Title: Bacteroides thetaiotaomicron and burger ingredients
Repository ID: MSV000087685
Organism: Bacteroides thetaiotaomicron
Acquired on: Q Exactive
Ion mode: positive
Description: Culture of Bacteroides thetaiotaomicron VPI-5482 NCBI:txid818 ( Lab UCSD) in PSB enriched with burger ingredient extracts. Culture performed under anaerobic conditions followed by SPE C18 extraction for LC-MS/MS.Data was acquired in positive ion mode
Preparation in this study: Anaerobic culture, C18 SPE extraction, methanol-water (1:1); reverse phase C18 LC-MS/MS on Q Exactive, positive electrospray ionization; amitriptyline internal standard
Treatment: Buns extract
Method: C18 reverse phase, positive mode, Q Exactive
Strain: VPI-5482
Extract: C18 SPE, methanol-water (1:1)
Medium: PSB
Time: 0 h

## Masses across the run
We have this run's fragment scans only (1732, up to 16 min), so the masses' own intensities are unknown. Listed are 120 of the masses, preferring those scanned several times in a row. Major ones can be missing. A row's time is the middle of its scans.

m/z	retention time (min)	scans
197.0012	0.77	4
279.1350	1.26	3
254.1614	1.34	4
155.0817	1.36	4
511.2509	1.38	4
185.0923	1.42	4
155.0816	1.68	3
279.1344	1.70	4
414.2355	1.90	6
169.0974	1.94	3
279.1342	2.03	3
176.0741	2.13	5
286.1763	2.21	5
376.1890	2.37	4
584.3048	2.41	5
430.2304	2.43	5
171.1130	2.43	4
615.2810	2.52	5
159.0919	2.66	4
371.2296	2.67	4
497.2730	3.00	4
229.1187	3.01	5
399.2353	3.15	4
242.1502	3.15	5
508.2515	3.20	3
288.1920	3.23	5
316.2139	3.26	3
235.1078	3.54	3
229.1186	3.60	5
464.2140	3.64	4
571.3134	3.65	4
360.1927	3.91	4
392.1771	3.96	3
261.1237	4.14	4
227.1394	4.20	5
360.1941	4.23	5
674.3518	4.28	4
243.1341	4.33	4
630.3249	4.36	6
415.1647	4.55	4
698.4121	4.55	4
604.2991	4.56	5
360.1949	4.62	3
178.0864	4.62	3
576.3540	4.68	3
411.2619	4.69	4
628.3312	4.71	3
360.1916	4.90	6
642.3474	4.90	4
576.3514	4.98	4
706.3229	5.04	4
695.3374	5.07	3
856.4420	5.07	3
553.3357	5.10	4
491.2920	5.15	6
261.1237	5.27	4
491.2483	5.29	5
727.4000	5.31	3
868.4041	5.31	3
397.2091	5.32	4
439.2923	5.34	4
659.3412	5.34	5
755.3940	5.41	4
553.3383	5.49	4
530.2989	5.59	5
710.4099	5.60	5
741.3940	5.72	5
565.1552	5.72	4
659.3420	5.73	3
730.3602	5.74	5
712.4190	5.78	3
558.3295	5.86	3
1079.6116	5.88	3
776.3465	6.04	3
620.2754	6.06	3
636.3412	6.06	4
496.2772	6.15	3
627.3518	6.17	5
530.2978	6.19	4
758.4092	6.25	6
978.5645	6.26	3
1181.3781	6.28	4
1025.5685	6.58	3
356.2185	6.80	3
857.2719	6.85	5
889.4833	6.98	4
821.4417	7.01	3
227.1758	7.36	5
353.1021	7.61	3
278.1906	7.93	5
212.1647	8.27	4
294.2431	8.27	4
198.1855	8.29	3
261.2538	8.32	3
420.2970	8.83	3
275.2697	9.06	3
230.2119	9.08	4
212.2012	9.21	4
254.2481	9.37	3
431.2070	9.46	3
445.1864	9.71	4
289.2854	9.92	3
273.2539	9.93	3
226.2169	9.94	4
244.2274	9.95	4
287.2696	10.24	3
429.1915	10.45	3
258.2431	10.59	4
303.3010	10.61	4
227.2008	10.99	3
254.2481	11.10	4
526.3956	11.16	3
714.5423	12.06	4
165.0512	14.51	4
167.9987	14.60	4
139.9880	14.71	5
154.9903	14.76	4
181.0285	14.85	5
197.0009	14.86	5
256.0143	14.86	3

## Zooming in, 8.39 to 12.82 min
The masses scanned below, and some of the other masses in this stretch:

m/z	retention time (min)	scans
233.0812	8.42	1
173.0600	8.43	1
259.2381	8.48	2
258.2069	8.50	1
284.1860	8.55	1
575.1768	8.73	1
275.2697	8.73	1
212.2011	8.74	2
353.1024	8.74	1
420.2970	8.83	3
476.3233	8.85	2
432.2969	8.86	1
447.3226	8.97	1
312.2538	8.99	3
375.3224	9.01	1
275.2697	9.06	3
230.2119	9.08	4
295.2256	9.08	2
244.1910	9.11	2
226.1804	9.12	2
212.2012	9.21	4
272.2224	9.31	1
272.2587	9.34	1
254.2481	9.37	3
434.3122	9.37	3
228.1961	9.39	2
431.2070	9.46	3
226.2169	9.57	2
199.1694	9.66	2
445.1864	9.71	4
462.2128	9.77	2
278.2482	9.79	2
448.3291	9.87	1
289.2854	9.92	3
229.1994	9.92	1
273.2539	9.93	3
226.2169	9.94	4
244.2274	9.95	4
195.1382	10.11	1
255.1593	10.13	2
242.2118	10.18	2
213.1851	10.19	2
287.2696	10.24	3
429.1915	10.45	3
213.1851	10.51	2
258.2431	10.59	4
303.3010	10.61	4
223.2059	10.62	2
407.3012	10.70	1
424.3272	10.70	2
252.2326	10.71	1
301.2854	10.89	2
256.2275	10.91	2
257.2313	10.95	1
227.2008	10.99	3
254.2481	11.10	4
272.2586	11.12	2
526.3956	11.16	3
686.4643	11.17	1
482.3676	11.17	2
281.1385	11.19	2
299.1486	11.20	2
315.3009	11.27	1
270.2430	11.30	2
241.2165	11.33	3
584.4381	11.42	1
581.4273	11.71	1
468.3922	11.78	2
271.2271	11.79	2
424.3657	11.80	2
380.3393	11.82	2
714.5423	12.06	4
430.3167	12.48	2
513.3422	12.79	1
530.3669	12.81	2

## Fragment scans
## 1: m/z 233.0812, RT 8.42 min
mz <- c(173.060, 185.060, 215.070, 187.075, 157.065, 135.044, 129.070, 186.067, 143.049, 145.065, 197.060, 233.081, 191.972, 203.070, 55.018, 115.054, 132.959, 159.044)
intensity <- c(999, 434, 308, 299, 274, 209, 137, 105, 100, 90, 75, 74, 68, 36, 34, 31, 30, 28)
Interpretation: Composition C13H13O4+; not identified further. Confidence 1.00. Likely class: Benzodioxoles.
Peak formulas, by exact mass:
  m/z 129.070 C10H9+
  m/z 135.044 C8H7O2+ (loss of C5H6O2)
  m/z 143.049 C10H7O+ (loss of C3H6O3)
  m/z 145.065 C10H9O+ (loss of C3H4O3)
  m/z 157.065 C11H9O+ (loss of C2H4O3)
  m/z 173.060 C11H9O2+ (loss of C2H4O2)
  m/z 185.060 C12H9O2+ (loss of CH4O2)
  m/z 186.067 C12H10O2+•
  m/z 187.075 C12H11O2+ (loss of CH2O2)
  m/z 197.060 C13H9O2+ (loss of 2 H2O)
  m/z 215.070 C13H11O3+ (loss of H2O)
  m/z 233.081 precursor

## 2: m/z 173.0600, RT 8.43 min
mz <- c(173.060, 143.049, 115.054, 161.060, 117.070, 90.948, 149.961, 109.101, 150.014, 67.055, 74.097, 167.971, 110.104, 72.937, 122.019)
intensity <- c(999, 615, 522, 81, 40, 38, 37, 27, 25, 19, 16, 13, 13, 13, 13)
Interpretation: Composition C11H9O2+; not identified further. Confidence 1.00.
Peak formulas, by exact mass:
  m/z 115.054 C9H7+ (loss of C2H2O2)
  m/z 117.070 C9H9+ (loss of C2O2)
  m/z 143.049 C10H7O+ (loss of CH2O)
  m/z 173.060 precursor

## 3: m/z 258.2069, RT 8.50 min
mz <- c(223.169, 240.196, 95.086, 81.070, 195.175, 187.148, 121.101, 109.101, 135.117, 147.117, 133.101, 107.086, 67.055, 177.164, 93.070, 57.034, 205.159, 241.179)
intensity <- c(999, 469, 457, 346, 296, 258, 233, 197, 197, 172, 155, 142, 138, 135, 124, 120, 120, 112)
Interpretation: Composition C14H28NO3+; not identified further. Confidence 1.00.
Peak formulas, by exact mass:
  m/z 57.034 C3H5O+
  m/z 67.055 C5H7+
  m/z 81.070 C6H9+
  m/z 93.070 C7H9+
  m/z 95.086 C7H11+
  m/z 107.086 C8H11+
  m/z 109.101 C8H13+
  m/z 121.101 C9H13+
  m/z 133.101 C10H13+
  m/z 135.117 C10H15+
  m/z 147.117 C11H15+
  m/z 177.164 C13H21+
  m/z 187.148 C14H19+
  m/z 195.175 C13H23O+ (loss of CH5NO2)
  m/z 205.159 C14H21O+ (loss of 2 H2O + NH3)
  m/z 223.169 C14H23O2+ (loss of H2O + NH3)
  m/z 240.196 C14H26NO2+ (loss of H2O)
  m/z 241.179 C14H25O3+ (loss of NH3)

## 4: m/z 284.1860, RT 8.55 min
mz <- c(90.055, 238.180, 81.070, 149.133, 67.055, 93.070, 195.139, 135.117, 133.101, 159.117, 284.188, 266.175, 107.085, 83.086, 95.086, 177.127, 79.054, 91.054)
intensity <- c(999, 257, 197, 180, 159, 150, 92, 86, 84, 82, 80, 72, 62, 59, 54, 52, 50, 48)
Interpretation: Composition C15H26NO4+; not identified further. Confidence 0.99. Likely class: Carboxylic acids and derivatives.
Peak formulas, by exact mass:
  m/z 67.055 C5H7+
  m/z 79.054 C6H7+
  m/z 81.070 C6H9+
  m/z 83.086 C6H11+
  m/z 90.055 C3H8NO2+
  m/z 91.054 C7H7+
  m/z 93.070 C7H9+
  m/z 95.086 C7H11+
  m/z 107.085 C8H11+
  m/z 133.101 C10H13+
  m/z 135.117 C10H15+
  m/z 149.133 C11H17+
  m/z 159.117 C12H15+
  m/z 177.127 C12H17O+
  m/z 195.139 C12H19O2+ (loss of C3H7NO2)
  m/z 238.180 C14H24NO2+ (loss of CH2O2)
  m/z 266.175 C15H24NO3+ (loss of H2O)
  m/z 284.188 precursor

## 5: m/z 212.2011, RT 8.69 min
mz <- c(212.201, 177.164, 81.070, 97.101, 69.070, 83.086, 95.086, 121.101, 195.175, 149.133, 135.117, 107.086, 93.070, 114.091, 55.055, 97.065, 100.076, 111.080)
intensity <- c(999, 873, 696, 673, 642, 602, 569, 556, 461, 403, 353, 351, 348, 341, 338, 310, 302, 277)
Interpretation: Composition C13H26NO+; not identified further. Confidence 1.00.
Peak formulas, by exact mass:
  m/z 55.055 C4H7+
  m/z 69.070 C5H9+
  m/z 81.070 C6H9+
  m/z 83.086 C6H11+
  m/z 93.070 C7H9+
  m/z 95.086 C7H11+
  m/z 97.065 C6H9O+
  m/z 97.101 C7H13+
  m/z 100.076 C5H10NO+
  m/z 107.086 C8H11+
  m/z 111.080 C7H11O+
  m/z 114.091 C6H12NO+ (loss of C7H14)
  m/z 135.117 C10H15+
  m/z 149.133 C11H17+
  m/z 177.164 C13H21+ (loss of H2O + NH3)
  m/z 195.175 C13H23O+ (loss of NH3)
  m/z 212.201 precursor

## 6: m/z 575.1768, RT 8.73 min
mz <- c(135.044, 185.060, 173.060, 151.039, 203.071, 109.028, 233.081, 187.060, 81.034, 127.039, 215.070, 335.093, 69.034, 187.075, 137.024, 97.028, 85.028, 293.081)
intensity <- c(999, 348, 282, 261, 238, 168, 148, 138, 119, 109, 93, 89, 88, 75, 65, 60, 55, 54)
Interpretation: Likely formula C28H30O13 ([M+H]+, ion C28H31O13+). Confidence 0.92. Likely class: Lignan glycosides.
Candidates for C28H30O13 [M+H]+, with the chance of each:
  CC(=O)OCC1OC(Oc2cc3c(cc2C2OCC4C(c5ccc6c(c5)OCO6)OCC24)OCO3)C(O)C(O)C1O (in silico) (19%)
  other (81%)
Peak formulas, by exact mass:
  m/z 69.034 C4H5O+
  m/z 81.034 C5H5O+
  m/z 85.028 C4H5O2+
  m/z 97.028 C5H5O2+
  m/z 109.028 C6H5O2+
  m/z 127.039 C6H7O3+
  m/z 135.044 C8H7O2+
  m/z 137.024 C7H5O3+
  m/z 151.039 C8H7O3+
  m/z 173.060 C11H9O2+
  m/z 185.060 C12H9O2+
  m/z 187.060 C8H11O5+
  m/z 187.075 C12H11O2+
  m/z 203.071 C12H11O3+
  m/z 215.070 C13H11O3+
  m/z 233.081 C13H13O4+
  m/z 293.081 C18H13O4+

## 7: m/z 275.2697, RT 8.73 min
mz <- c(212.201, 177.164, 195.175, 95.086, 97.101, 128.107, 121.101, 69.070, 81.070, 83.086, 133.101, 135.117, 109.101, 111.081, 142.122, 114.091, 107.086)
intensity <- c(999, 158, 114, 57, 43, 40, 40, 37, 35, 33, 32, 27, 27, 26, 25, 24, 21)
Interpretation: Composition C15H35N2O2+; not identified further. Another ion of the same compound would help confirm this. Confidence 0.91.
Peak formulas, by exact mass:
  m/z 95.086 C7H11+
  m/z 97.101 C7H13+
  m/z 212.201 C13H26NO+

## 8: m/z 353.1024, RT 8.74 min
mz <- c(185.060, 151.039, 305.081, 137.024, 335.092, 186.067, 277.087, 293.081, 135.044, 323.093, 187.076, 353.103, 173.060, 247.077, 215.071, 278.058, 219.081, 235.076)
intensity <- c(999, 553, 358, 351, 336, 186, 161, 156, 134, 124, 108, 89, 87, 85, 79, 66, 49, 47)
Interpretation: Composition C20H17O6+; not identified further. Confidence 1.00.
Peak formulas, by exact mass:
  m/z 135.044 C8H7O2+
  m/z 137.024 C7H5O3+
  m/z 151.039 C8H7O3+
  m/z 173.060 C11H9O2+
  m/z 185.060 C12H9O2+
  m/z 186.067 C12H10O2+•
  m/z 187.076 C12H11O2+
  m/z 215.071 C13H11O3+
  m/z 219.081 C16H11O+
  m/z 235.076 C16H11O2+
  m/z 277.087 C18H13O3+ (loss of C2H4O3)
  m/z 293.081 C18H13O4+ (loss of C2H4O2)
  m/z 305.081 C19H13O4+ (loss of CH4O2)
  m/z 335.092 C20H15O5+ (loss of H2O)
  m/z 353.103 precursor

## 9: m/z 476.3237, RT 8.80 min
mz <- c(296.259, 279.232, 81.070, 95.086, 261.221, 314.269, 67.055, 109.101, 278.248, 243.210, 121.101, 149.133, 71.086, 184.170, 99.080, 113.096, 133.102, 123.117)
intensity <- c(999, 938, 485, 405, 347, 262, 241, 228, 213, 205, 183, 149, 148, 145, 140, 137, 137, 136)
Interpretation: Small ions: 149.133 C11H17+, 133.102 C10H13+, 123.117 C9H15+, 121.101 C9H13+, 113.096 C7H13O+, 109.101 C8H13+, 99.080 C6H11O+, 95.086 C7H11+, 81.070 C6H9+, 71.086 C5H11+, 67.055 C5H7+. Formula candidates: C24H46NO8+ 0.29.

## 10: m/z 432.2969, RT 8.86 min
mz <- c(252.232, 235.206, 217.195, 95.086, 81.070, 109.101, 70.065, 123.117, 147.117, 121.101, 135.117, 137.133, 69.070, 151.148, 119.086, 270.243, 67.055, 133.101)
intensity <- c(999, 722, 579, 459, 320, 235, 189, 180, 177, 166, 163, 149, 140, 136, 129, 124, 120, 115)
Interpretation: Neutral losses: C6H10O5 to 270.243, C6H12O6 to 252.232. Formula candidates: C22H42NO7+ 0.61. Under C22H42NO7+: peaks explained: 270.243 C16H32NO2+, 252.232 C16H30NO+, 235.206 C16H27O+, 217.195 C16H25+, 151.148 C11H19+, 147.117 C11H15+, 137.133 C10H17+, 135.117 C10H15+, 133.101 C10H13+, 123.117 C9H15+, 121.101 C9H13+, 119.086 C9H11+, 109.101 C8H13+, 95.086 C7H11+, 81.070 C6H9+, 69.070 C5H9+, 67.055 C5H7+.

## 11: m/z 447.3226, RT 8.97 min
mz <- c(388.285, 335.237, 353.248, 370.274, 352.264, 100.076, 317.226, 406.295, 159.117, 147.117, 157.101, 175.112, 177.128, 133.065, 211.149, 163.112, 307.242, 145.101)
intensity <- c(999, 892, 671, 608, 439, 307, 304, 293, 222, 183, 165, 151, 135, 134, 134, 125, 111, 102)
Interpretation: Tentative composition C26H43N2O4+. Confidence 0.69.
Peak formulas, by exact mass:
  m/z 100.076 C5H10NO+
  m/z 133.065 C9H9O+
  m/z 145.101 C11H13+
  m/z 147.117 C11H15+
  m/z 157.101 C12H13+
  m/z 159.117 C12H15+
  m/z 163.112 C11H15O+
  m/z 175.112 C12H15O+
  m/z 177.128 C12H17O+
  m/z 211.149 C16H19+
  m/z 307.242 C23H31+
  m/z 317.226 C24H29+
  m/z 335.237 C24H31O+
  m/z 352.264 C24H34NO+
  m/z 353.248 C24H33O2+
  m/z 370.274 C24H36NO2+ (loss of C2H7NO2)
  m/z 388.285 C24H38NO3+ (loss of C2H5NO)
  m/z 406.295 C24H40NO4+ (loss of C2H3N)

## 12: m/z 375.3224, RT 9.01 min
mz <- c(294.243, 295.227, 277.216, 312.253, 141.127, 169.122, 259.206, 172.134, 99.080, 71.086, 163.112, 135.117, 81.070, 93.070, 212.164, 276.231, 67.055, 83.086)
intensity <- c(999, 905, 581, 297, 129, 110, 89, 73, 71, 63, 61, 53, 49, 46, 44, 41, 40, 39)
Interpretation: Small ions: 172.134 C9H18NO2+, 169.122 C10H17O2+, 163.112 C11H15O+, 141.127 C9H17O+, 135.117 C10H15+, 99.080 C6H11O+, 71.086 C5H11+. Formula candidates: C20H43N2O4+ 0.29.

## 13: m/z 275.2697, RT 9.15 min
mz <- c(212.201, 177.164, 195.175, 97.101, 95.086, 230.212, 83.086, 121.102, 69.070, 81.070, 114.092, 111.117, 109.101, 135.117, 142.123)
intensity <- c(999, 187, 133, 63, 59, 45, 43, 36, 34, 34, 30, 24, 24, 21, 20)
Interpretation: Small ions: 97.101 C7H13+. Formula candidates: C15H35N2O2+ 0.41.

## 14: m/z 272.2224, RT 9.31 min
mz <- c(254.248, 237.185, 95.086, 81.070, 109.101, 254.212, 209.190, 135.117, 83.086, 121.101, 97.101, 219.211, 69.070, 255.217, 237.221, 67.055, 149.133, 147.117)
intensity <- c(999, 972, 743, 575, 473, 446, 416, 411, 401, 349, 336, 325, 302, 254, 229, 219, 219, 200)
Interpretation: Composition C15H30NO3+; not identified further. Confidence 1.00.
Peak formulas, by exact mass:
  m/z 67.055 C5H7+
  m/z 69.070 C5H9+
  m/z 81.070 C6H9+
  m/z 83.086 C6H11+
  m/z 95.086 C7H11+
  m/z 97.101 C7H13+
  m/z 109.101 C8H13+
  m/z 121.101 C9H13+
  m/z 135.117 C10H15+
  m/z 147.117 C11H15+
  m/z 149.133 C11H17+
  m/z 209.190 C14H25O+ (loss of CH5NO2)
  m/z 237.185 C15H25O2+ (loss of H2O + NH3)
  m/z 254.212 C15H28NO2+ (loss of H2O)

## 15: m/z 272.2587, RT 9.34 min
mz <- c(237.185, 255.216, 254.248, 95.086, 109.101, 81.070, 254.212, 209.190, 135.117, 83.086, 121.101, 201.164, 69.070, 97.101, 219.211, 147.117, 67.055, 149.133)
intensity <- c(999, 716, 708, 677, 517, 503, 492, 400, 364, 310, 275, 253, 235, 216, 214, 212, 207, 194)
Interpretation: Composition C16H34NO2+; not identified further. Confidence 0.99.
Peak formulas, by exact mass:
  m/z 67.055 C5H7+
  m/z 69.070 C5H9+
  m/z 81.070 C6H9+
  m/z 83.086 C6H11+
  m/z 95.086 C7H11+
  m/z 97.101 C7H13+
  m/z 109.101 C8H13+
  m/z 121.101 C9H13+
  m/z 135.117 C10H15+
  m/z 147.117 C11H15+
  m/z 149.133 C11H17+
  m/z 209.190 C14H25O+
  m/z 219.211 C16H27+ (loss of 2 H2O + NH3)
  m/z 254.248 C16H32NO+ (loss of H2O)

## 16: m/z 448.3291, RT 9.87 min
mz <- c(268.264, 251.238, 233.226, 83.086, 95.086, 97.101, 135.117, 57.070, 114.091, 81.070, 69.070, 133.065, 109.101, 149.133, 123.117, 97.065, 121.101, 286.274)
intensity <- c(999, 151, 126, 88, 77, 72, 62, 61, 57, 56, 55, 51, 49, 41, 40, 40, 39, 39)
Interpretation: Small ions: 135.117 C10H15+, 114.091 C6H12NO+, 97.101 C7H13+, 95.086 C7H11+, 83.086 C6H11+, 81.070 C6H9+, 69.070 C5H9+, 57.070 C4H9+.

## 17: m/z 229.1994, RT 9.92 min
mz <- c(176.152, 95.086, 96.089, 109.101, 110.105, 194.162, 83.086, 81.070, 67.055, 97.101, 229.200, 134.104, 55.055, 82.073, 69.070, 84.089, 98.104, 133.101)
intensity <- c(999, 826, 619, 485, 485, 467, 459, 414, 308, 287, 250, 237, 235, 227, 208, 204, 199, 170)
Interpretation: Composition C13H26NO2+; not identified further. What was isolated is the M+1 isotope of that ion.

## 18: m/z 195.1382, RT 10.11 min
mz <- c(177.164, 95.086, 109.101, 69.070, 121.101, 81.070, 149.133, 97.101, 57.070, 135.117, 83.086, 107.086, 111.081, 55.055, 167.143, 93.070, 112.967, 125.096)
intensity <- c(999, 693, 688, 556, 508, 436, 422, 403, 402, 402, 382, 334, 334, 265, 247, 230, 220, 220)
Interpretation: Composition C12H19O2+; not identified further. Confidence 0.99.
Peak formulas, by exact mass:
  m/z 55.055 C4H7+
  m/z 57.070 C4H9+
  m/z 69.070 C5H9+
  m/z 81.070 C6H9+
  m/z 83.086 C6H11+
  m/z 93.070 C7H9+
  m/z 95.086 C7H11+
  m/z 97.101 C7H13+ (loss of C5H6O2)
  m/z 107.086 C8H11+ (loss of C4H8O2)
  m/z 109.101 C8H13+ (loss of C4H6O2)
  m/z 111.081 C7H11O+ (loss of C5H8O)
  m/z 121.101 C9H13+ (loss of C3H6O2)
  m/z 125.096 C8H13O+ (loss of C4H6O)
  m/z 135.117 C10H15+ (loss of C2H4O2)
  m/z 149.133 C11H17+ (loss of CH2O2)
  m/z 167.143 C11H19O+ (loss of CO)

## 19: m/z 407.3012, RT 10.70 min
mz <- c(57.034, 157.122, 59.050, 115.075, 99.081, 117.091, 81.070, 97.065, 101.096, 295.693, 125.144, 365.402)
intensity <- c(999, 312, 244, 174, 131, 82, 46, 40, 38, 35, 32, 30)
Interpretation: Tentatively C=CCOCC(C)OCC(C)OCC(C)OCC(C)OCC(C)OCC(C)O (C21H42O7, [M+H]+). Confidence 0.55. Likely class: Organooxygen compounds.
Candidates for C21H42O7 [M+H]+, with the chance of each:
  C=CCOCC(C)OCC(C)OCC(C)OCC(C)OCC(C)OCC(C)O (55%)
  other (45%)
Peak formulas, by exact mass:
  m/z 57.034 C3H5O+
  m/z 59.050 C3H7O+
  m/z 81.070 C6H9+
  m/z 97.065 C6H9O+
  m/z 99.081 C6H11O+
  m/z 115.075 C6H11O2+
  m/z 117.091 C6H13O2+
  m/z 157.122 C9H17O2+

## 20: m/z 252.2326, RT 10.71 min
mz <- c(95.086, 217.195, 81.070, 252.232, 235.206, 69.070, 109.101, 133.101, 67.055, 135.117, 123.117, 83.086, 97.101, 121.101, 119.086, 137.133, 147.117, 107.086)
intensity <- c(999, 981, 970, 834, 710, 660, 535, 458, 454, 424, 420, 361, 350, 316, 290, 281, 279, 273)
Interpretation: A weak lead: FA 16:2 amide, C16H29NO, [M+H]+. Confidence 0.55.
Peak formulas, by exact mass:
  m/z 67.055 C5H7+
  m/z 69.070 C5H9+
  m/z 81.070 C6H9+
  m/z 83.086 C6H11+
  m/z 95.086 C7H11+
  m/z 97.101 C7H13+
  m/z 107.086 C8H11+
  m/z 109.101 C8H13+
  m/z 119.086 C9H11+
  m/z 121.101 C9H13+
  m/z 123.117 C9H15+
  m/z 133.101 C10H13+
  m/z 135.117 C10H15+
  m/z 137.133 C10H17+
  m/z 217.195 C16H25+ (loss of H2O + NH3)
  m/z 235.206 C16H27O+ (loss of NH3)
  m/z 252.232 precursor

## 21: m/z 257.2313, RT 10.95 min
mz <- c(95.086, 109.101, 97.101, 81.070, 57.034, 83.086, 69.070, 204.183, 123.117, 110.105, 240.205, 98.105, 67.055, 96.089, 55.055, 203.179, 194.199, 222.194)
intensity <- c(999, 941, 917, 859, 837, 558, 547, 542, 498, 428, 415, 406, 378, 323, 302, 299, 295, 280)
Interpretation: Neutral losses: NH3 to 240.205, H2O + NH3 to 222.194. Small ions: 97.101 C7H13+, 83.086 C6H11+, 69.070 C5H9+, 57.034 C3H5O+, 55.055 C4H7+.

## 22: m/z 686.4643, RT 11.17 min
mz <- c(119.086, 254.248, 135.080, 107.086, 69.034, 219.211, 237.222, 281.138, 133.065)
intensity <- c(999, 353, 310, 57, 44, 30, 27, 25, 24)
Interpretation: Formula candidates: C40H64NO8+ 0.61. The first would be C40H63NO8 as [M+H]+. Under C40H64NO8+: fragments: 254.248 C16H32NO+, 135.080 C9H11O+, 119.086 C9H11+, 107.086 C8H11+, 69.034 C4H5O+.

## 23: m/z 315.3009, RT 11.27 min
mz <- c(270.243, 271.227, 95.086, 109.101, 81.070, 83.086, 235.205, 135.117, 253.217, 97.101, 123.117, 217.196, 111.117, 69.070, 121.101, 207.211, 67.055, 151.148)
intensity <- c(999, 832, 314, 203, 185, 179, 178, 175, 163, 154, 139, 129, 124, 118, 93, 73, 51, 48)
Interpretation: Neutral losses: C2H7N to 270.243. Small ions: 123.117 C9H15+, 111.117 C8H15+, 109.101 C8H13+, 97.101 C7H13+, 95.086 C7H11+, 83.086 C6H11+, 81.070 C6H9+, 69.070 C5H9+, 67.055 C5H7+.

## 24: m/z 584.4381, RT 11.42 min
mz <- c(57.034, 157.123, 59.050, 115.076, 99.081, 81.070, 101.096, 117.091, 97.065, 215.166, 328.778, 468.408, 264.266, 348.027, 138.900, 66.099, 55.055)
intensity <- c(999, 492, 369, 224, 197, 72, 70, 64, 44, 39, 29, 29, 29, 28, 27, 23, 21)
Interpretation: Likely formula C29H58O10 ([M+NH4]+, ion C29H62NO10+). Confidence 0.87. Likely class: Organooxygen compounds.
Candidates for C29H58O10 [M+NH4]+, with the chance of each:
  C=COC(C)COC(C)COC(C)COC(C)COC(C)COC(C)COC(C)COC(C)COC(C)CO (14%)
  C=COCC(C)OCC(C)OCC(C)OCC(C)OCC(C)OCC(C)OCC(C)OCC(C)OCC(C)O (in silico) (3%)
  other (83%)
Peak formulas, by exact mass:
  m/z 57.034 C3H5O+
  m/z 59.050 C3H7O+
  m/z 81.070 C6H9+
  m/z 97.065 C6H9O+
  m/z 99.081 C6H11O+
  m/z 101.096 C6H13O+
  m/z 115.076 C6H11O2+
  m/z 117.091 C6H13O2+
  m/z 157.123 C9H17O2+

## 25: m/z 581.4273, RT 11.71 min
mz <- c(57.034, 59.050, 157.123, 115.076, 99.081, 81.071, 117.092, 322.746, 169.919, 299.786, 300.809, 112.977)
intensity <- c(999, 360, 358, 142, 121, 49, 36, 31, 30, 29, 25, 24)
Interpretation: Likely formula C30H60O10 ([M+H]+, ion C30H61O10+). Confidence 0.74. Likely class: Organooxygen compounds.
Candidates, with the chance of each:
  C=CCOCC(C)OCC(C)OCC(C)OCC(C)OCC(C)OCC(C)OCC(C)OCC(C)OCC(C)O as [M+H]+ (in silico) (9%)
  PPG (10), CC(O)COC(C)COC(C)COC(C)COC(C)COC(C)COC(C)COC(C)COC(C)COC(C)CO as [M+H-H2O]+ (9%)
  C=CCOC(C)COC(C)COC(C)COC(C)COC(C)COC(C)COC(C)COC(C)COC(C)CO as [M+H]+ (in silico) (5%)
  C=CCOCC(C)OCC(C)OCC(C)OCC(C)O as [2M+H]+ (5%)
  other (72%)
Peak formulas, by exact mass:
  m/z 57.034 C3H5O+
  m/z 59.050 C3H7O+
  m/z 81.071 C6H9+
  m/z 99.081 C6H11O+
  m/z 115.076 C6H11O2+
  m/z 157.123 C9H17O2+

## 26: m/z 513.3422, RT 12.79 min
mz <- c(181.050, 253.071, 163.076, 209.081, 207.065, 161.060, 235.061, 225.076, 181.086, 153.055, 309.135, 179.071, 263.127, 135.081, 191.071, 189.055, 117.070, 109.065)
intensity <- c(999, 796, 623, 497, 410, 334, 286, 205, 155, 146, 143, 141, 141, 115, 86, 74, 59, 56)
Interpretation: Likely formula C28H48O8 ([M+H]+, ion C28H49O8+). Confidence 0.86.
Peak formulas, by exact mass:
  m/z 109.065 C7H9O+
  m/z 117.070 C9H9+
  m/z 135.081 C9H11O+
  m/z 153.055 C8H9O3+
  m/z 161.060 C10H9O2+
  m/z 163.076 C10H11O2+
  m/z 179.071 C10H11O3+
  m/z 181.050 C9H9O4+
  m/z 181.086 C10H13O3+
  m/z 189.055 C11H9O3+
  m/z 191.071 C11H11O3+
  m/z 207.065 C11H11O4+
  m/z 209.081 C11H13O4+
  m/z 225.076 C11H13O5+
  m/z 235.061 C12H11O5+
  m/z 253.071 C12H13O6+
  m/z 263.127 C15H19O4+

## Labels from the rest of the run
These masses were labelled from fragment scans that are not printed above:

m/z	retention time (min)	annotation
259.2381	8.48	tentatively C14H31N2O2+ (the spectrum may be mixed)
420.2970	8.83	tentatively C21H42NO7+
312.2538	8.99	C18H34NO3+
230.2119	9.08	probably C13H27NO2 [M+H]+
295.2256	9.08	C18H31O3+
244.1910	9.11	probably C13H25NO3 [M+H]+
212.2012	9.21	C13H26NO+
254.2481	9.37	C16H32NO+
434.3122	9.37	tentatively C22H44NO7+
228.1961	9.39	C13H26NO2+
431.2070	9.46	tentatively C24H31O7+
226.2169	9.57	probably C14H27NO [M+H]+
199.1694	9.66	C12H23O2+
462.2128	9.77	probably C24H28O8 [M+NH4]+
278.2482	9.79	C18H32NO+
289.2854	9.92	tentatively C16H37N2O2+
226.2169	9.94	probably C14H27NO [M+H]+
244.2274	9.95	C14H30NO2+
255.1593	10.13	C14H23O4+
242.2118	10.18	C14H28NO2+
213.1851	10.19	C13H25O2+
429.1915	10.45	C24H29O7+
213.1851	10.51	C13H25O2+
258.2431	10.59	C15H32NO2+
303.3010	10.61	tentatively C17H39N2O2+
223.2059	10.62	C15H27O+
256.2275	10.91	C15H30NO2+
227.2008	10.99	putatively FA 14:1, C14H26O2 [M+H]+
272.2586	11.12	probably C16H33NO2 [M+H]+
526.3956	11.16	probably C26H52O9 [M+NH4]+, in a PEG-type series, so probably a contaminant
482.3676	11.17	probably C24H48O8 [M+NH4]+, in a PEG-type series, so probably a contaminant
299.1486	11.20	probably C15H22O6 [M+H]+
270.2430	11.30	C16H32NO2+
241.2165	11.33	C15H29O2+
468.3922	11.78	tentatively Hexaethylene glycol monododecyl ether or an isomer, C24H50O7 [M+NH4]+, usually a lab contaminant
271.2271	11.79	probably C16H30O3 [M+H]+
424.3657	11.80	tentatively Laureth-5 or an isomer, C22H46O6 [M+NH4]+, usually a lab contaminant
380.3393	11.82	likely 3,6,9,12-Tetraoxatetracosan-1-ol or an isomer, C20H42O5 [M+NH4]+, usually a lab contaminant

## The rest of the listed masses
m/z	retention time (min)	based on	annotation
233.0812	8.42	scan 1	C13H13O4+
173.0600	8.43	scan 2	C11H9O2+
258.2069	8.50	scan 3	C14H28NO3+
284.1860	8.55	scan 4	C15H26NO4+
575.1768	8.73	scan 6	probably C28H30O13 [M+H]+
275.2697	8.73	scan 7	probably C15H35N2O2+
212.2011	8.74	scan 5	C13H26NO+
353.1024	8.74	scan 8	C20H17O6+
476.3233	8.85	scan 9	no label
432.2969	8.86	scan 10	no label
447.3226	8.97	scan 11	tentatively C26H43N2O4+
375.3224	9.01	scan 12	no label
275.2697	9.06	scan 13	no label
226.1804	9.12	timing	probably [M+H-H2O]+ of the molecule that gives 244.1910 (C13H25NO3)
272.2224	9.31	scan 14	C15H30NO3+
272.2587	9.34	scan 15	C16H34NO2+
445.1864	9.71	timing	probably [M+H]+ of the molecule that gives 462.2128 (C24H28O8)
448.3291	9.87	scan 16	no label
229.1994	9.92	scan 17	perhaps an isotope peak of C13H26NO2+
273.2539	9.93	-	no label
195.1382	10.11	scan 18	C12H19O2+
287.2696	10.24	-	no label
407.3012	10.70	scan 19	tentatively C=CCOCC(C)OCC(C)OCC(C)OCC(C)OCC(C)OCC(C)O, C21H42O7 [M+H]+, usually a lab contaminant
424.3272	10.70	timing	probably [M+NH4]+ of the molecule that gives 407.3012 (tentatively C=CCOCC(C)OCC(C)OCC(C)OCC(C)OCC(C)OCC(C)O), usually a lab contaminant
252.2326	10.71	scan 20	tentatively FA 16:2 amide, C16H29NO [M+H]+
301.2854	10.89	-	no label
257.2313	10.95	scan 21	no label
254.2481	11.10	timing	probably [M+H-H2O]+ of the molecule that gives 272.2586 (C16H33NO2)
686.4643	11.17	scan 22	no label
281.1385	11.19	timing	probably [M+H-H2O]+ of the molecule that gives 299.1486 (C15H22O6)
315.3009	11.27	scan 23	no label
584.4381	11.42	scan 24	probably C29H58O10 [M+NH4]+, in a PEG-type series, so probably a contaminant
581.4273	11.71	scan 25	probably C30H60O10 [M+H]+
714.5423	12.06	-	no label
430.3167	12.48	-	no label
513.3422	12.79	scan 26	probably C28H48O8 [M+H]+
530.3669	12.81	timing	probably [M+NH4]+ of the molecule that gives 513.3422 (C28H48O8)

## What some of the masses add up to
- At 9.11 min, 2 masses probably come from one molecule, C13H25NO3: 244.1910 [M+H]+ and 226.1804 [M+H-H2O]+.
- At 9.77 min, 2 masses probably come from one molecule, C24H28O8: 462.2128 [M+NH4]+ and 445.1864 [M+H]+.
- At 10.70 min, 2 masses probably come from one molecule, tentatively C=CCOCC(C)OCC(C)OCC(C)OCC(C)OCC(C)OCC(C)O (C21H42O7), usually a lab contaminant: 407.3012 [M+H]+ and 424.3272 [M+NH4]+.
- At 11.12 min, 2 masses probably come from one molecule, C16H33NO2: 272.2586 [M+H]+ and 254.2481 [M+H-H2O]+.
- At 11.20 min, 2 masses probably come from one molecule, C15H22O6: 299.1486 [M+H]+ and 281.1385 [M+H-H2O]+.
- At 12.79 min, 2 masses probably come from one molecule, C28H48O8: 513.3422 [M+H]+ and 530.3669 [M+NH4]+.